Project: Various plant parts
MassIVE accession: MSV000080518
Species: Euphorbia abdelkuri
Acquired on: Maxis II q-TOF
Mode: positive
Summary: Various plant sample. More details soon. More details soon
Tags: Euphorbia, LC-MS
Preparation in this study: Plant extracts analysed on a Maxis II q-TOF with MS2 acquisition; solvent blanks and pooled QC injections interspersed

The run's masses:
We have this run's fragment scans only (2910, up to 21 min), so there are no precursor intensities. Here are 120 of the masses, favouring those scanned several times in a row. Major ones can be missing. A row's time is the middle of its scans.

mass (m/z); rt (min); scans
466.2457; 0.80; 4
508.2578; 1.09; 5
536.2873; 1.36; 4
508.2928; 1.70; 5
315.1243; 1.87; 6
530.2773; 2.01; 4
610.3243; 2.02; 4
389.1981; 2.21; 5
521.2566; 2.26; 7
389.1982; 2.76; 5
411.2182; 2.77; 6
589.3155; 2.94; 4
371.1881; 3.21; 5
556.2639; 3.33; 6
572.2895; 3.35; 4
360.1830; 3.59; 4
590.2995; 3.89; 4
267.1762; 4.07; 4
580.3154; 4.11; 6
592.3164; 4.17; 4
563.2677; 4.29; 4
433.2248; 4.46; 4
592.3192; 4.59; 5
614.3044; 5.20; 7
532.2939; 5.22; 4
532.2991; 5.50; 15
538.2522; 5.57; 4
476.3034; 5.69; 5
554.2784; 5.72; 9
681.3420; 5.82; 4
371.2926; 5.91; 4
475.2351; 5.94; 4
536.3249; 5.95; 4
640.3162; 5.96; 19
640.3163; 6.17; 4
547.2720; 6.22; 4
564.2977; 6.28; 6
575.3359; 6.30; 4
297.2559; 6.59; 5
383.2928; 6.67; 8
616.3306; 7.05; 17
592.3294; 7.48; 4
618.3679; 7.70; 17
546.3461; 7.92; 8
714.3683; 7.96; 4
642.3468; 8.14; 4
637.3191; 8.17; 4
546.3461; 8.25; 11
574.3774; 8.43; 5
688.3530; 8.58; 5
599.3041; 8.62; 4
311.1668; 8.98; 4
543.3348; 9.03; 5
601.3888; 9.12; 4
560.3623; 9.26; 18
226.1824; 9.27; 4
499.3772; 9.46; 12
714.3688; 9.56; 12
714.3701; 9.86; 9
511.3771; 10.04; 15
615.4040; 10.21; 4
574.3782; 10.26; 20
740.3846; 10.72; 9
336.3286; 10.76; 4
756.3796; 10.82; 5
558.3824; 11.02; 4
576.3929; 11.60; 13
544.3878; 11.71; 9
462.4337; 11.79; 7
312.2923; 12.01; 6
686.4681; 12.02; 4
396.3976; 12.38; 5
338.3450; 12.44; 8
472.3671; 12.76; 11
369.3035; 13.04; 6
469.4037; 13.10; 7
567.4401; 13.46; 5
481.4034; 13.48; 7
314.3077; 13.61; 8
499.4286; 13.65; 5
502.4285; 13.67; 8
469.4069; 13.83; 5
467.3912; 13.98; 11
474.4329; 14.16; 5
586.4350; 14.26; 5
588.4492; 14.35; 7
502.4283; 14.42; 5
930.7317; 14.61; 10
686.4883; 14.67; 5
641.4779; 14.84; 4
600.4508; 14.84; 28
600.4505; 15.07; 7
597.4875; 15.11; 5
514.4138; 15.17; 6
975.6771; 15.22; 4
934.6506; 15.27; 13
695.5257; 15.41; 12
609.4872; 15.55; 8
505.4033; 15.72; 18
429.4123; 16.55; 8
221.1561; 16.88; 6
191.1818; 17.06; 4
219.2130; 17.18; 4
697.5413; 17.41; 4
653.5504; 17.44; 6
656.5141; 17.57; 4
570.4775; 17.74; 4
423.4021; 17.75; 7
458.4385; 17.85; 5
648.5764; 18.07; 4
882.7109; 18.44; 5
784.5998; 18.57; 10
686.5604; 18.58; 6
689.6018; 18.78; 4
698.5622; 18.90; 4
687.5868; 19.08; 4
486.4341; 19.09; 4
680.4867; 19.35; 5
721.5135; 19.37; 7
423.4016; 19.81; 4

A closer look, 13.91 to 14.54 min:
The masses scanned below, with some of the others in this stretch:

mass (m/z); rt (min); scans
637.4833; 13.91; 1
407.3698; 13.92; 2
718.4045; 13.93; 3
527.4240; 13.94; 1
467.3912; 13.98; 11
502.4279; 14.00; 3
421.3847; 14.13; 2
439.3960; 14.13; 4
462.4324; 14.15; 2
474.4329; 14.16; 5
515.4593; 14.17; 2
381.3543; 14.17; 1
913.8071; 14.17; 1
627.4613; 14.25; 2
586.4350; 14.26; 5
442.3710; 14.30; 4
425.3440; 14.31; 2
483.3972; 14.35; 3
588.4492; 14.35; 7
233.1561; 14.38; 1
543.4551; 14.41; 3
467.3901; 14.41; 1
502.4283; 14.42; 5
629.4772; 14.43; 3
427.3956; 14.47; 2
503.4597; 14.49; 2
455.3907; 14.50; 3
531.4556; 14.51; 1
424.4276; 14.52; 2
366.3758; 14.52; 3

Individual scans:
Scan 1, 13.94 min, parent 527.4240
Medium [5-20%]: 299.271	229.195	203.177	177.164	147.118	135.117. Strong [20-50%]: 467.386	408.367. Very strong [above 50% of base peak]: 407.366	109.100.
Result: No confident formula. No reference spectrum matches.

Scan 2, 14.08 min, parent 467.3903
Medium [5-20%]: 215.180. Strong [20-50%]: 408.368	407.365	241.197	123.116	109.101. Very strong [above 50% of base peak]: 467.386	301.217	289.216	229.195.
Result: Composition C32H51O2+; not identified further. A better scan would help confirm this.
Fragment ions:
- 109.101 = C8H13+
- 123.116 = C9H15+
- 215.180 = C16H23+
- 229.195 = C17H25+
- 241.197 = C18H25+
- 289.216 = C19H29O2+
- 301.217 = C20H29O2+
- 407.365 = C30H47+
- 467.386 = C32H51O2+ (precursor)

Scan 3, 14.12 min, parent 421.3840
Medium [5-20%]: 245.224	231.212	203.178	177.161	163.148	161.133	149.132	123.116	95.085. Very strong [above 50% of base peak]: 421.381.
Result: Composition C31H49+; not identified further.
Fragment ions:
- 95.085 = C7H11+
- 123.116 = C9H15+
- 149.132 = C11H17+
- 161.133 = C12H17+
- 163.148 = C12H19+
- 203.178 = C15H23+
- 231.212 = C17H27+
- 245.224 = C18H29+
- 421.381 = C31H49+ (precursor)

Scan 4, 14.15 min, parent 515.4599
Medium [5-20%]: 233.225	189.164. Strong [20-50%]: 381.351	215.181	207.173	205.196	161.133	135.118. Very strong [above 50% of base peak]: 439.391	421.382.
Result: Tentative composition C33H59N2O2+. Another ion of the same compound would help confirm this.
Fragment ions:
- 135.118 = C10H15+
- 161.133 = C12H17+
- 189.164 = C14H21+
- 205.196 = C15H25+
- 207.173 = C14H23O+
- 215.181 = C16H23+
- 233.225 = C17H29+
- 439.391 = C31H51O+

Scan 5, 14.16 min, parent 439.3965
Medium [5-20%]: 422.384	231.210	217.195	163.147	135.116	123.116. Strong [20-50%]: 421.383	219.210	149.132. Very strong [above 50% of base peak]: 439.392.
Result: Composition C31H51O+; not identified further. A better scan would help confirm this.
Fragment ions:
- 123.116 = C9H15+
- 135.116 = C10H15+
- 149.132 = C11H17+
- 163.147 = C12H19+
- 217.195 = C16H25+
- 219.210 = C16H27+
- 231.210 = C17H27+
- 421.383 = C31H49+
- 439.392 = C31H51O+ (precursor)

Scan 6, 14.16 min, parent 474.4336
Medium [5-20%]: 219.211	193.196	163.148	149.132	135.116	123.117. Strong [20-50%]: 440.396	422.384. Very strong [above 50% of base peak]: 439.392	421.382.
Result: Likely formula C31H52O2 ([M+NH4]+, ion C31H56NO2+). A better scan would help confirm this.
Fragment ions:
- 123.117 = C9H15+
- 135.116 = C10H15+
- 149.132 = C11H17+
- 163.148 = C12H19+
- 193.196 = C14H25+
- 219.211 = C16H27+
- 421.382 = C31H49+
- 439.392 = C31H51O+

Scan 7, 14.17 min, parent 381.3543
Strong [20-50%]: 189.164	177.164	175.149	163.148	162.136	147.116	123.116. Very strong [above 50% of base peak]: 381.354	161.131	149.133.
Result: Composition C28H45+; not identified further. Likely class: Steroids and steroid derivatives.
Fragment ions:
- 123.116 = C9H15+
- 147.116 = C11H15+
- 149.133 = C11H17+
- 161.131 = C12H17+
- 163.148 = C12H19+
- 175.149 = C13H19+
- 177.164 = C13H21+
- 189.164 = C14H21+
- 381.354 = C28H45+ (precursor)
Chance of each structure:
- 24-Methylenecholesterol, C=C(CCC(C)C1CCC2C3CC=C4CC(O)CCC4(C)C3CCC12C)C(C)C as [M+H-H2O]+ 7%
- CC(CC1=CCCCC1)C1CCC2C3CC=C4CCCCC4(C)C3CCC12C as [M+H]+ 4%
- CC(C=CC(C)C(C)C)=C1CCC2C3CC=C4CCCCC4(C)C3CCC12C as [M+H]+ 3%
- CCC(C)(O)CCCC(C)C1CCC2C3CC=C4CC(O)CCC4(C)C3CCC12C as [M+H-2H2O]+ 3%
- none of these 83%

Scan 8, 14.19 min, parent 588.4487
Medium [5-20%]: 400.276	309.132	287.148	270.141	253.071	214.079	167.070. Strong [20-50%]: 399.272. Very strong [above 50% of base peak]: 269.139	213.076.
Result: Tentative composition C32H62NO8+. A better scan would help confirm this.
Fragment ions:
- 167.070 = C9H11O3+
- 213.076 = C10H13O5+
- 253.071 = C12H13O6+
- 269.139 = C14H21O5+
- 287.148 = C14H23O6+
- 309.132 = C16H21O6+
- 399.272 = C22H39O6+
Chance of each structure for C32H58O8 [M+NH4]+:
- tris(2-ethylhexyl) 2-acetyloxypropane-1,2,3-tricarboxylate, CCCCC(CC)COC(=O)CC(CC(=O)OCC(CC)CCCC)(OC(C)=O)C(=O)OCC(CC)CCCC 18%
- none of these 82%

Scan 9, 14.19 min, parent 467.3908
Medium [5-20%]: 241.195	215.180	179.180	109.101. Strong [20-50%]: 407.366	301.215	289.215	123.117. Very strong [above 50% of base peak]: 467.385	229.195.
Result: Tentative composition C32H51O2+. A better scan would help confirm this.
Fragment ions:
- 109.101 = C8H13+
- 123.117 = C9H15+
- 179.180 = C13H23+
- 215.180 = C16H23+
- 229.195 = C17H25+
- 241.195 = C18H25+
- 289.215 = C19H29O2+
- 301.215 = C20H29O2+
- 407.366 = C30H47+
- 467.385 = C32H51O2+ (precursor)

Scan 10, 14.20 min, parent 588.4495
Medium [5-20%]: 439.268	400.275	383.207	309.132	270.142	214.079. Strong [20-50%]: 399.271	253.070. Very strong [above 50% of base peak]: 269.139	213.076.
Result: Tentative composition C32H62NO8+. A better scan would help confirm this.
Fragment ions:
- 213.076 = C10H13O5+
- 253.070 = C12H13O6+
- 269.139 = C14H21O5+
- 309.132 = C16H21O6+
- 399.271 = C22H39O6+
Chance of each structure for C32H58O8 [M+NH4]+:
- tris(2-ethylhexyl) 2-acetyloxypropane-1,2,3-tricarboxylate, CCCCC(CC)COC(=O)CC(CC(=O)OCC(CC)CCCC)(OC(C)=O)C(=O)OCC(CC)CCCC 18%
- none of these 82%

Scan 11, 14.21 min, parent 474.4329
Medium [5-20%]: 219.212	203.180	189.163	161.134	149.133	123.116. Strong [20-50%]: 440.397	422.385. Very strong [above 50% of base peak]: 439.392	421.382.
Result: Likely formula C31H52O2 ([M+NH4]+, ion C31H56NO2+). A better scan would help confirm this.
Fragment ions:
- 123.116 = C9H15+
- 149.133 = C11H17+
- 161.134 = C12H17+
- 189.163 = C14H21+
- 203.180 = C15H23+
- 219.212 = C16H27+
- 421.382 = C31H49+
- 439.392 = C31H51O+

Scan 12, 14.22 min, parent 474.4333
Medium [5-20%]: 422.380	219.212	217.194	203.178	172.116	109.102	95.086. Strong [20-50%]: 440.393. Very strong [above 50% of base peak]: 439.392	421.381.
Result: Likely formula C31H52O2 ([M+NH4]+, ion C31H56NO2+). A better scan would help confirm this.
Fragment ions:
- 95.086 = C7H11+
- 109.102 = C8H13+
- 203.178 = C15H23+
- 217.194 = C16H25+
- 219.212 = C16H27+
- 421.381 = C31H49+
- 422.380 = C30H48N+
- 439.392 = C31H51O+

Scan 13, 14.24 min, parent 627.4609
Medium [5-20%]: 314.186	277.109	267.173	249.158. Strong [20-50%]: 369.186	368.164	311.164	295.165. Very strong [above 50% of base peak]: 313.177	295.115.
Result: Tentative composition C39H63O6+. A better scan would help confirm this.
Fragment ions:
- 267.173 = C19H23O+
- 277.109 = C15H17O5+
- 295.115 = C15H19O6+
- 311.164 = C20H23O3+
- 313.177 = C20H25O3+

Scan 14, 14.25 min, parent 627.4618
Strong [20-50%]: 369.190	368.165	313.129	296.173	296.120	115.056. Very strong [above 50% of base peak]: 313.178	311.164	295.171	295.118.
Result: Tentative composition C39H63O6+.
Fragment ions:
- 115.056 = C9H7+
- 295.118 = C15H19O6+
- 311.164 = C20H23O3+
- 313.178 = C20H25O3+

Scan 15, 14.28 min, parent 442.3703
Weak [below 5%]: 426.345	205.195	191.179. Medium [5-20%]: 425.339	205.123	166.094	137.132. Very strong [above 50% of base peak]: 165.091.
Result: [M+NH4]+ of C29H44O2; a weak lead is alpha-Tocotrienol, CC(C)=CCCC(C)=CCCC(C)=CCCC1(C)CCc2c(C)c(O)c(C)c(C)c2O1 or something close to it. Likely class: Prenol lipids.
Fragment ions:
- 137.132 = C10H17+
- 165.091 = C10H13O2+
- 191.179 = C14H23+
- 205.123 = C13H17O2+
- 205.195 = C15H25+
- 425.339 = C29H45O2+
Chance of each structure for C29H44O2 [M+NH4]+:
- alpha-Tocotrienol, CC(C)=CCCC(C)=CCCC(C)=CCCC1(C)CCc2c(C)c(O)c(C)c(C)c2O1 48%
- COc1cc2c(c(C)c1C)OC(C)(CCC=C(C)CCC=C(C)CCC=C(C)C)CC2 3%
- none of these 49%

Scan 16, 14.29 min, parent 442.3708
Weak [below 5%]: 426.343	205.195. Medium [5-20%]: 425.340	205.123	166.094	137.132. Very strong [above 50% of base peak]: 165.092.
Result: [M+NH4]+ of C29H44O2; a weak lead is alpha-Tocotrienol, CC(C)=CCCC(C)=CCCC(C)=CCCC1(C)CCc2c(C)c(O)c(C)c(C)c2O1 or something close to it. Likely class: Prenol lipids.
Fragment ions:
- 137.132 = C10H17+
- 165.092 = C10H13O2+
- 205.123 = C13H17O2+
- 205.195 = C15H25+
- 425.340 = C29H45O2+
Chance of each structure for C29H44O2 [M+NH4]+:
- alpha-Tocotrienol, CC(C)=CCCC(C)=CCCC(C)=CCCC1(C)CCc2c(C)c(O)c(C)c(C)c2O1 48%
- COc1cc2c(c(C)c1C)OC(C)(CCC=C(C)CCC=C(C)CCC=C(C)C)CC2 3%
- none of these 49%

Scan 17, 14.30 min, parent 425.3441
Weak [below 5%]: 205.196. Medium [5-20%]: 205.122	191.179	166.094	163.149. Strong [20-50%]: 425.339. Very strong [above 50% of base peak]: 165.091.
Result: Elutes with scan 15, and the two masses fit one molecule, C29H44O2, as [M+NH4]+ there and [M+H]+ here. [M+H]+ of C29H44O2; a weak lead is alpha-Tocotrienol, CC(C)=CCCC(C)=CCCC(C)=CCCC1(C)CCc2c(C)c(O)c(C)c(C)c2O1 or something close to it. Likely class: Prenol lipids.
Fragment ions:
- 163.149 = C12H19+
- 165.091 = C10H13O2+
- 191.179 = C14H23+
- 205.122 = C13H17O2+
- 205.196 = C15H25+
- 425.339 = C29H45O2+ (precursor)
Chance of each structure for C29H44O2 [M+H]+:
- alpha-Tocotrienol, CC(C)=CCCC(C)=CCCC(C)=CCCC1(C)CCc2c(C)c(O)c(C)c(C)c2O1 37%
- C=C(CCC=C(C)CCC=C(C)CCC=C(C)C)CCc1c(C)c(O)c(C)c(C)c1O 8%
- COc1cc2c(c(C)c1C)OC(C)(CCC=C(C)CCC=C(C)CCC=C(C)C)CC2 4%
- none of these 51%

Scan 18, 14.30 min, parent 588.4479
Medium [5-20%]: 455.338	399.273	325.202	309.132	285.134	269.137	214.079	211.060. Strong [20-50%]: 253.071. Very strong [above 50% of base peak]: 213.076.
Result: Likely formula C32H58O8 ([M+NH4]+, ion C32H62NO8+). A better scan would help confirm this.
Fragment ions:
- 211.060 = C10H11O5+
- 213.076 = C10H13O5+
- 253.071 = C12H13O6+
- 269.137 = C14H21O5+
- 285.134 = C14H21O6+
- 309.132 = C16H21O6+
- 399.273 = C22H39O6+
- 455.338 = C26H47O6+
Chance of each structure for C32H58O8 [M+NH4]+:
- tris(2-ethylhexyl) 2-acetyloxypropane-1,2,3-tricarboxylate, CCCCC(CC)COC(=O)CC(CC(=O)OCC(CC)CCCC)(OC(C)=O)C(=O)OCC(CC)CCCC 18%
- none of these 82%

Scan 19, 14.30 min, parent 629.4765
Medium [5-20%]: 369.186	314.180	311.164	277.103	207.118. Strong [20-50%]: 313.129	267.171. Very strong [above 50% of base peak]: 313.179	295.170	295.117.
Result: Tentative composition C34H65N2O8+. Another ion of the same compound would help confirm this.
Fragment ions:
- 207.118 = C16H15+
- 295.117 = C15H19O6+
- 311.164 = C20H23O3+
- 313.129 = C15H21O7+

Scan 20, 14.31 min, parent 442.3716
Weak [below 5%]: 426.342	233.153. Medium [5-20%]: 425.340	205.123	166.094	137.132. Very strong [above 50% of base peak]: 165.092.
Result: [M+NH4]+ of C29H44O2; a weak lead is alpha-Tocotrienol, CC(C)=CCCC(C)=CCCC(C)=CCCC1(C)CCc2c(C)c(O)c(C)c(C)c2O1 or something close to it. Likely class: Prenol lipids.
Fragment ions:
- 137.132 = C10H17+
- 165.092 = C10H13O2+
- 205.123 = C13H17O2+
- 233.153 = C15H21O2+
- 425.340 = C29H45O2+
Chance of each structure for C29H44O2 [M+NH4]+:
- alpha-Tocotrienol, CC(C)=CCCC(C)=CCCC(C)=CCCC1(C)CCc2c(C)c(O)c(C)c(C)c2O1 48%
- COc1cc2c(c(C)c1C)OC(C)(CCC=C(C)CCC=C(C)CCC=C(C)C)CC2 3%
- none of these 49%

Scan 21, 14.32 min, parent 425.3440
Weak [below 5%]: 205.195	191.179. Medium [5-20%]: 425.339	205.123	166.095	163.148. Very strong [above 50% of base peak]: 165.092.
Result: Comes out with scan 15, and the two masses fit one molecule, C29H44O2, as [M+NH4]+ there and [M+H]+ here. [M+H]+ of C29H44O2; a weak lead is alpha-Tocotrienol, CC(C)=CCCC(C)=CCCC(C)=CCCC1(C)CCc2c(C)c(O)c(C)c(C)c2O1 or something close to it. Likely class: Prenol lipids.
Fragment ions:
- 163.148 = C12H19+
- 165.092 = C10H13O2+
- 191.179 = C14H23+
- 205.123 = C13H17O2+
- 205.195 = C15H25+
- 425.339 = C29H45O2+ (precursor)
Chance of each structure for C29H44O2 [M+H]+:
- alpha-Tocotrienol, CC(C)=CCCC(C)=CCCC(C)=CCCC1(C)CCc2c(C)c(O)c(C)c(C)c2O1 37%
- C=C(CCC=C(C)CCC=C(C)CCC=C(C)C)CCc1c(C)c(O)c(C)c(C)c1O 8%
- COc1cc2c(c(C)c1C)OC(C)(CCC=C(C)CCC=C(C)CCC=C(C)C)CC2 4%
- none of these 51%

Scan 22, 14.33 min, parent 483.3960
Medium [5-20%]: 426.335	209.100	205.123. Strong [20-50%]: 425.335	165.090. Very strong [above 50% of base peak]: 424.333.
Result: Composition C31H51N2O2+; not identified further. Another ion of the same compound would help confirm this.
Fragment ions:
- 165.090 = C10H13O2+
- 205.123 = C13H17O2+

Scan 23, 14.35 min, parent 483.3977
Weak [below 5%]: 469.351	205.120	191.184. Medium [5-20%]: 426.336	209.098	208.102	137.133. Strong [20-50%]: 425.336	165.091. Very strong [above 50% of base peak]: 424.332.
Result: Tentative composition C31H51N2O2+. Another ion of the same compound would help confirm this.
Fragment ions:
- 137.133 = C10H17+
- 165.091 = C10H13O2+
- 205.120 = C13H17O2+
- 209.098 = C15H13O+

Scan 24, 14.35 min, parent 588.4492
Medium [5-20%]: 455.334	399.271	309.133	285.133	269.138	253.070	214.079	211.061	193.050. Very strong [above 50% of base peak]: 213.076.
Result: Likely formula C32H58O8 ([M+NH4]+, ion C32H62NO8+). A better scan would help confirm this.
Fragment ions:
- 193.050 = C10H9O4+
- 211.061 = C10H11O5+
- 213.076 = C10H13O5+
- 253.070 = C12H13O6+
- 269.138 = C14H21O5+
- 285.133 = C14H21O6+
- 309.133 = C16H21O6+
- 399.271 = C22H39O6+
- 455.334 = C26H47O6+
Chance of each structure for C32H58O8 [M+NH4]+:
- tris(2-ethylhexyl) 2-acetyloxypropane-1,2,3-tricarboxylate, CCCCC(CC)COC(=O)CC(CC(=O)OCC(CC)CCCC)(OC(C)=O)C(=O)OCC(CC)CCCC 21%
- none of these 79%

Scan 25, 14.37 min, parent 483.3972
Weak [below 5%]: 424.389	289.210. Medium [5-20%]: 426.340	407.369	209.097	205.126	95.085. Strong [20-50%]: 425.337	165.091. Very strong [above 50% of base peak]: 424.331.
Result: Tentative composition C31H51N2O2+. Another ion of the same compound would help confirm this.
Fragment ions:
- 95.085 = C7H11+
- 165.091 = C10H13O2+
- 209.097 = C15H13O+
- 407.369 = C30H47+
- 424.389 = C30H50N+

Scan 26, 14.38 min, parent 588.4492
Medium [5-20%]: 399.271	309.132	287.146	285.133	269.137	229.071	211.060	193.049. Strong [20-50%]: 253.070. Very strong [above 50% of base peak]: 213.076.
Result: Likely formula C32H58O8 ([M+NH4]+, ion C32H62NO8+).
Fragment ions:
- 193.049 = C10H9O4+
- 211.060 = C10H11O5+
- 213.076 = C10H13O5+
- 229.071 = C10H13O6+
- 253.070 = C12H13O6+
- 269.137 = C14H21O5+
- 285.133 = C14H21O6+
- 287.146 = C14H23O6+
- 309.132 = C16H21O6+
- 399.271 = C22H39O6+
Chance of each structure for C32H58O8 [M+NH4]+:
- tris(2-ethylhexyl) 2-acetyloxypropane-1,2,3-tricarboxylate, CCCCC(CC)COC(=O)CC(CC(=O)OCC(CC)CCCC)(OC(C)=O)C(=O)OCC(CC)CCCC 29%
- none of these 71%

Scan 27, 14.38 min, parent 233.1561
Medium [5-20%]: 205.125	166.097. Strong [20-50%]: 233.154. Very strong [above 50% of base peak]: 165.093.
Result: Neutral losses: C5H8 to 165.093. Ranked ion formulas (unconfirmed): C12H25O2S+, score 0.23. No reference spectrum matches.

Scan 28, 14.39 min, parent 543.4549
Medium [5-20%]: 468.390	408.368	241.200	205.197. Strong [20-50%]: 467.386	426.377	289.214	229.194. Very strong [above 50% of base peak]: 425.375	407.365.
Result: Tentative composition C34H59N2O3+. Another ion of the same compound would help confirm this.
Fragment ions:
- 229.194 = C17H25+
- 289.214 = C19H29O2+
- 467.386 = C32H51O2+

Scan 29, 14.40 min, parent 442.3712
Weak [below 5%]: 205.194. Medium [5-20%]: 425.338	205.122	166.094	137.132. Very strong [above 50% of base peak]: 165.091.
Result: [M+NH4]+ of C29H44O2; a weak lead is alpha-Tocotrienol, CC(C)=CCCC(C)=CCCC(C)=CCCC1(C)CCc2c(C)c(O)c(C)c(C)c2O1 or something close to it. Likely class: Prenol lipids.
Fragment ions:
- 137.132 = C10H17+
- 165.091 = C10H13O2+
- 205.122 = C13H17O2+
- 205.194 = C15H25+
- 425.338 = C29H45O2+
Chance of each structure for C29H44O2 [M+NH4]+:
- alpha-Tocotrienol, CC(C)=CCCC(C)=CCCC(C)=CCCC1(C)CCc2c(C)c(O)c(C)c(C)c2O1 48%
- COc1cc2c(c(C)c1C)OC(C)(CCC=C(C)CCC=C(C)CCC=C(C)C)CC2 3%
- none of these 49%

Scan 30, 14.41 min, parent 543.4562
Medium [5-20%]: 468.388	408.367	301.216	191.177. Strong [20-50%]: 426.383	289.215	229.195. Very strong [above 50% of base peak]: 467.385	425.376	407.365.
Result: Tentative composition C34H59N2O3+. Another ion of the same compound would help confirm this.
Fragment ions:
- 229.195 = C17H25+
- 289.215 = C19H29O2+
- 301.216 = C20H29O2+
- 467.385 = C32H51O2+

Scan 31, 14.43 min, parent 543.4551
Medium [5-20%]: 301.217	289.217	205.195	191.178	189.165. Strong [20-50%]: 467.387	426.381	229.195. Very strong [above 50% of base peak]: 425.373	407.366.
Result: Tentative composition C34H59N2O3+. Another ion of the same compound would help confirm this.
Fragment ions:
- 189.165 = C14H21+
- 191.178 = C14H23+
- 205.195 = C15H25+
- 229.195 = C17H25+
- 289.217 = C19H29O2+
- 301.217 = C20H29O2+
- 467.387 = C32H51O2+

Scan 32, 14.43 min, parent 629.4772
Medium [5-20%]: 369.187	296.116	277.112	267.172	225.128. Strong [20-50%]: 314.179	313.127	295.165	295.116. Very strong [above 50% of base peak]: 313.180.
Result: Tentative composition C34H65N2O8+. Another ion of the same compound would help confirm this.
Fragment ions:
- 225.128 = C16H17O+
- 313.127 = C15H21O7+
- 313.180 = C20H25O3+
- 314.179 = C12H28NO8+

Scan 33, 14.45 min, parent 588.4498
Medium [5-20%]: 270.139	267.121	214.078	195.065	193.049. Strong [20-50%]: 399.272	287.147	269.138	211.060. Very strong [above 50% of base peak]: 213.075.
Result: Likely formula C32H58O8 ([M+NH4]+, ion C32H62NO8+).
Fragment ions:
- 193.049 = C10H9O4+
- 195.065 = C10H11O4+
- 211.060 = C10H11O5+
- 213.075 = C10H13O5+
- 267.121 = C14H19O5+
- 269.138 = C14H21O5+
- 287.147 = C14H23O6+
- 399.272 = C22H39O6+
Chance of each structure for C32H58O8 [M+NH4]+:
- tris(2-ethylhexyl) 2-acetyloxypropane-1,2,3-tricarboxylate, CCCCC(CC)COC(=O)CC(CC(=O)OCC(CC)CCCC)(OC(C)=O)C(=O)OCC(CC)CCCC 29%
- none of these 71%

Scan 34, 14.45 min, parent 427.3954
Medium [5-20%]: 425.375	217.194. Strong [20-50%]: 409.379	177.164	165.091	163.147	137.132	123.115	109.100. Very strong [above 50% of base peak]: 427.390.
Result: Composition C30H51O+; not identified further.
Fragment ions:
- 109.100 = C8H13+
- 123.115 = C9H15+
- 137.132 = C10H17+
- 163.147 = C12H19+
- 177.164 = C13H21+
- 217.194 = C16H25+
- 409.379 = C30H49+
- 427.390 = C30H51O+ (precursor)

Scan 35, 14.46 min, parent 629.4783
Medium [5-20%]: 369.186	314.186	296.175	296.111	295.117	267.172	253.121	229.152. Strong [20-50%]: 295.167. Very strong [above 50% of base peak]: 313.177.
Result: Tentative composition C34H65N2O8+. Another ion of the same compound would help confirm this.
Fragment ions:
- 229.152 = C11H21N2O3+
- 295.117 = C15H19O6+
- 296.111 = C14H18NO6+

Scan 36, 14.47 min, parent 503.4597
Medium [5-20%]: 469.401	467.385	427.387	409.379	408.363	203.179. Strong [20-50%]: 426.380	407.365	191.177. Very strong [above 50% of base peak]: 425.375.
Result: Ranked ion formulas (unconfirmed): C32H59N2O2+, score 0.17. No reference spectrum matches.

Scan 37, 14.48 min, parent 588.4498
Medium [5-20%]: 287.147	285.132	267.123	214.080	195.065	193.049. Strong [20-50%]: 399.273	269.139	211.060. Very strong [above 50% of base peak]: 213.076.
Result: Likely formula C32H58O8 ([M+NH4]+, ion C32H62NO8+).
Fragment ions:
- 193.049 = C10H9O4+
- 195.065 = C10H11O4+
- 211.060 = C10H11O5+
- 213.076 = C10H13O5+
- 267.123 = C14H19O5+
- 269.139 = C14H21O5+
- 285.132 = C14H21O6+
- 287.147 = C14H23O6+
- 399.273 = C22H39O6+
Chance of each structure for C32H58O8 [M+NH4]+:
- tris(2-ethylhexyl) 2-acetyloxypropane-1,2,3-tricarboxylate, CCCCC(CC)COC(=O)CC(CC(=O)OCC(CC)CCCC)(OC(C)=O)C(=O)OCC(CC)CCCC 29%
- none of these 71%

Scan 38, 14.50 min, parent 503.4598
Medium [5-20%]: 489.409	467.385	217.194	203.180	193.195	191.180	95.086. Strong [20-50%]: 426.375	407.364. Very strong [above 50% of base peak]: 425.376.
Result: Small ions: 95.086 C7H11+. No confident formula. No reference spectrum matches.

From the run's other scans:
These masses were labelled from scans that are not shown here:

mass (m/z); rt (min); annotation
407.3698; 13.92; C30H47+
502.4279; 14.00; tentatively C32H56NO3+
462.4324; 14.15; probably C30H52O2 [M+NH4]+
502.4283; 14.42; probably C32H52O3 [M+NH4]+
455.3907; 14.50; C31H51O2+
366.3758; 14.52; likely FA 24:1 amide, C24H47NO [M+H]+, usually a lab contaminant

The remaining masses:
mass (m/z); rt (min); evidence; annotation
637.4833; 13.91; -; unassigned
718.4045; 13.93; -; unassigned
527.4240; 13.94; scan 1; unassigned
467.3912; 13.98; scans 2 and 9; probably C32H51O2+
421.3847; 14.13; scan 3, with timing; probably [M+H-2H2O]+ of the molecule that gives 474.4329 (C31H52O2)
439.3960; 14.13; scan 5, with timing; probably [M+H-H2O]+ of the molecule that gives 474.4329 (C31H52O2)
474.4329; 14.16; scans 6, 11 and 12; probably C31H52O2 [M+NH4]+
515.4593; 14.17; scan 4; tentatively C33H59N2O2+
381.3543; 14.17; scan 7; C28H45+
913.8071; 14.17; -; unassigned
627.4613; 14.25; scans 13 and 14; tentatively C39H63O6+
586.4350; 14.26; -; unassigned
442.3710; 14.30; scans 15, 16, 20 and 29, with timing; probably [M+NH4]+ of the molecule that gives 425.3440 (tentatively alpha-Tocotrienol or an isomer)
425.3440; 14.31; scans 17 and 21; tentatively alpha-Tocotrienol or an isomer, C29H44O2 [M+H]+
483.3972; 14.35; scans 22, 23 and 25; probably C31H51N2O2+
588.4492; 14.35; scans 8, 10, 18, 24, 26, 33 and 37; probably C32H58O8 [M+NH4]+
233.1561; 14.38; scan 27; unassigned
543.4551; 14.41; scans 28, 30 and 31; tentatively C34H59N2O3+
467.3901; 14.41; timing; probably [M+H-H2O]+ of the molecule that gives 502.4283 (C32H52O3)
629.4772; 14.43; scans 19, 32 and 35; tentatively C34H65N2O8+
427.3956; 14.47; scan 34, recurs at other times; C30H51O+ (perhaps background, or a peak's tail)
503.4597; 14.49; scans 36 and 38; unassigned
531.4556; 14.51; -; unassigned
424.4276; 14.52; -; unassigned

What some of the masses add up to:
- At 14.16 min, 3 masses probably come from one molecule, C31H52O2: 474.4329 [M+NH4]+, 439.3960 [M+H-H2O]+ and 421.3847 [M+H-2H2O]+.
- At 14.31 min, 2 masses probably come from one molecule, tentatively alpha-Tocotrienol or an isomer (C29H44O2): 425.3440 [M+H]+ and 442.3710 [M+NH4]+.
- At 14.42 min, 2 masses probably come from one molecule, C32H52O3: 502.4283 [M+NH4]+ and 467.3901 [M+H-H2O]+.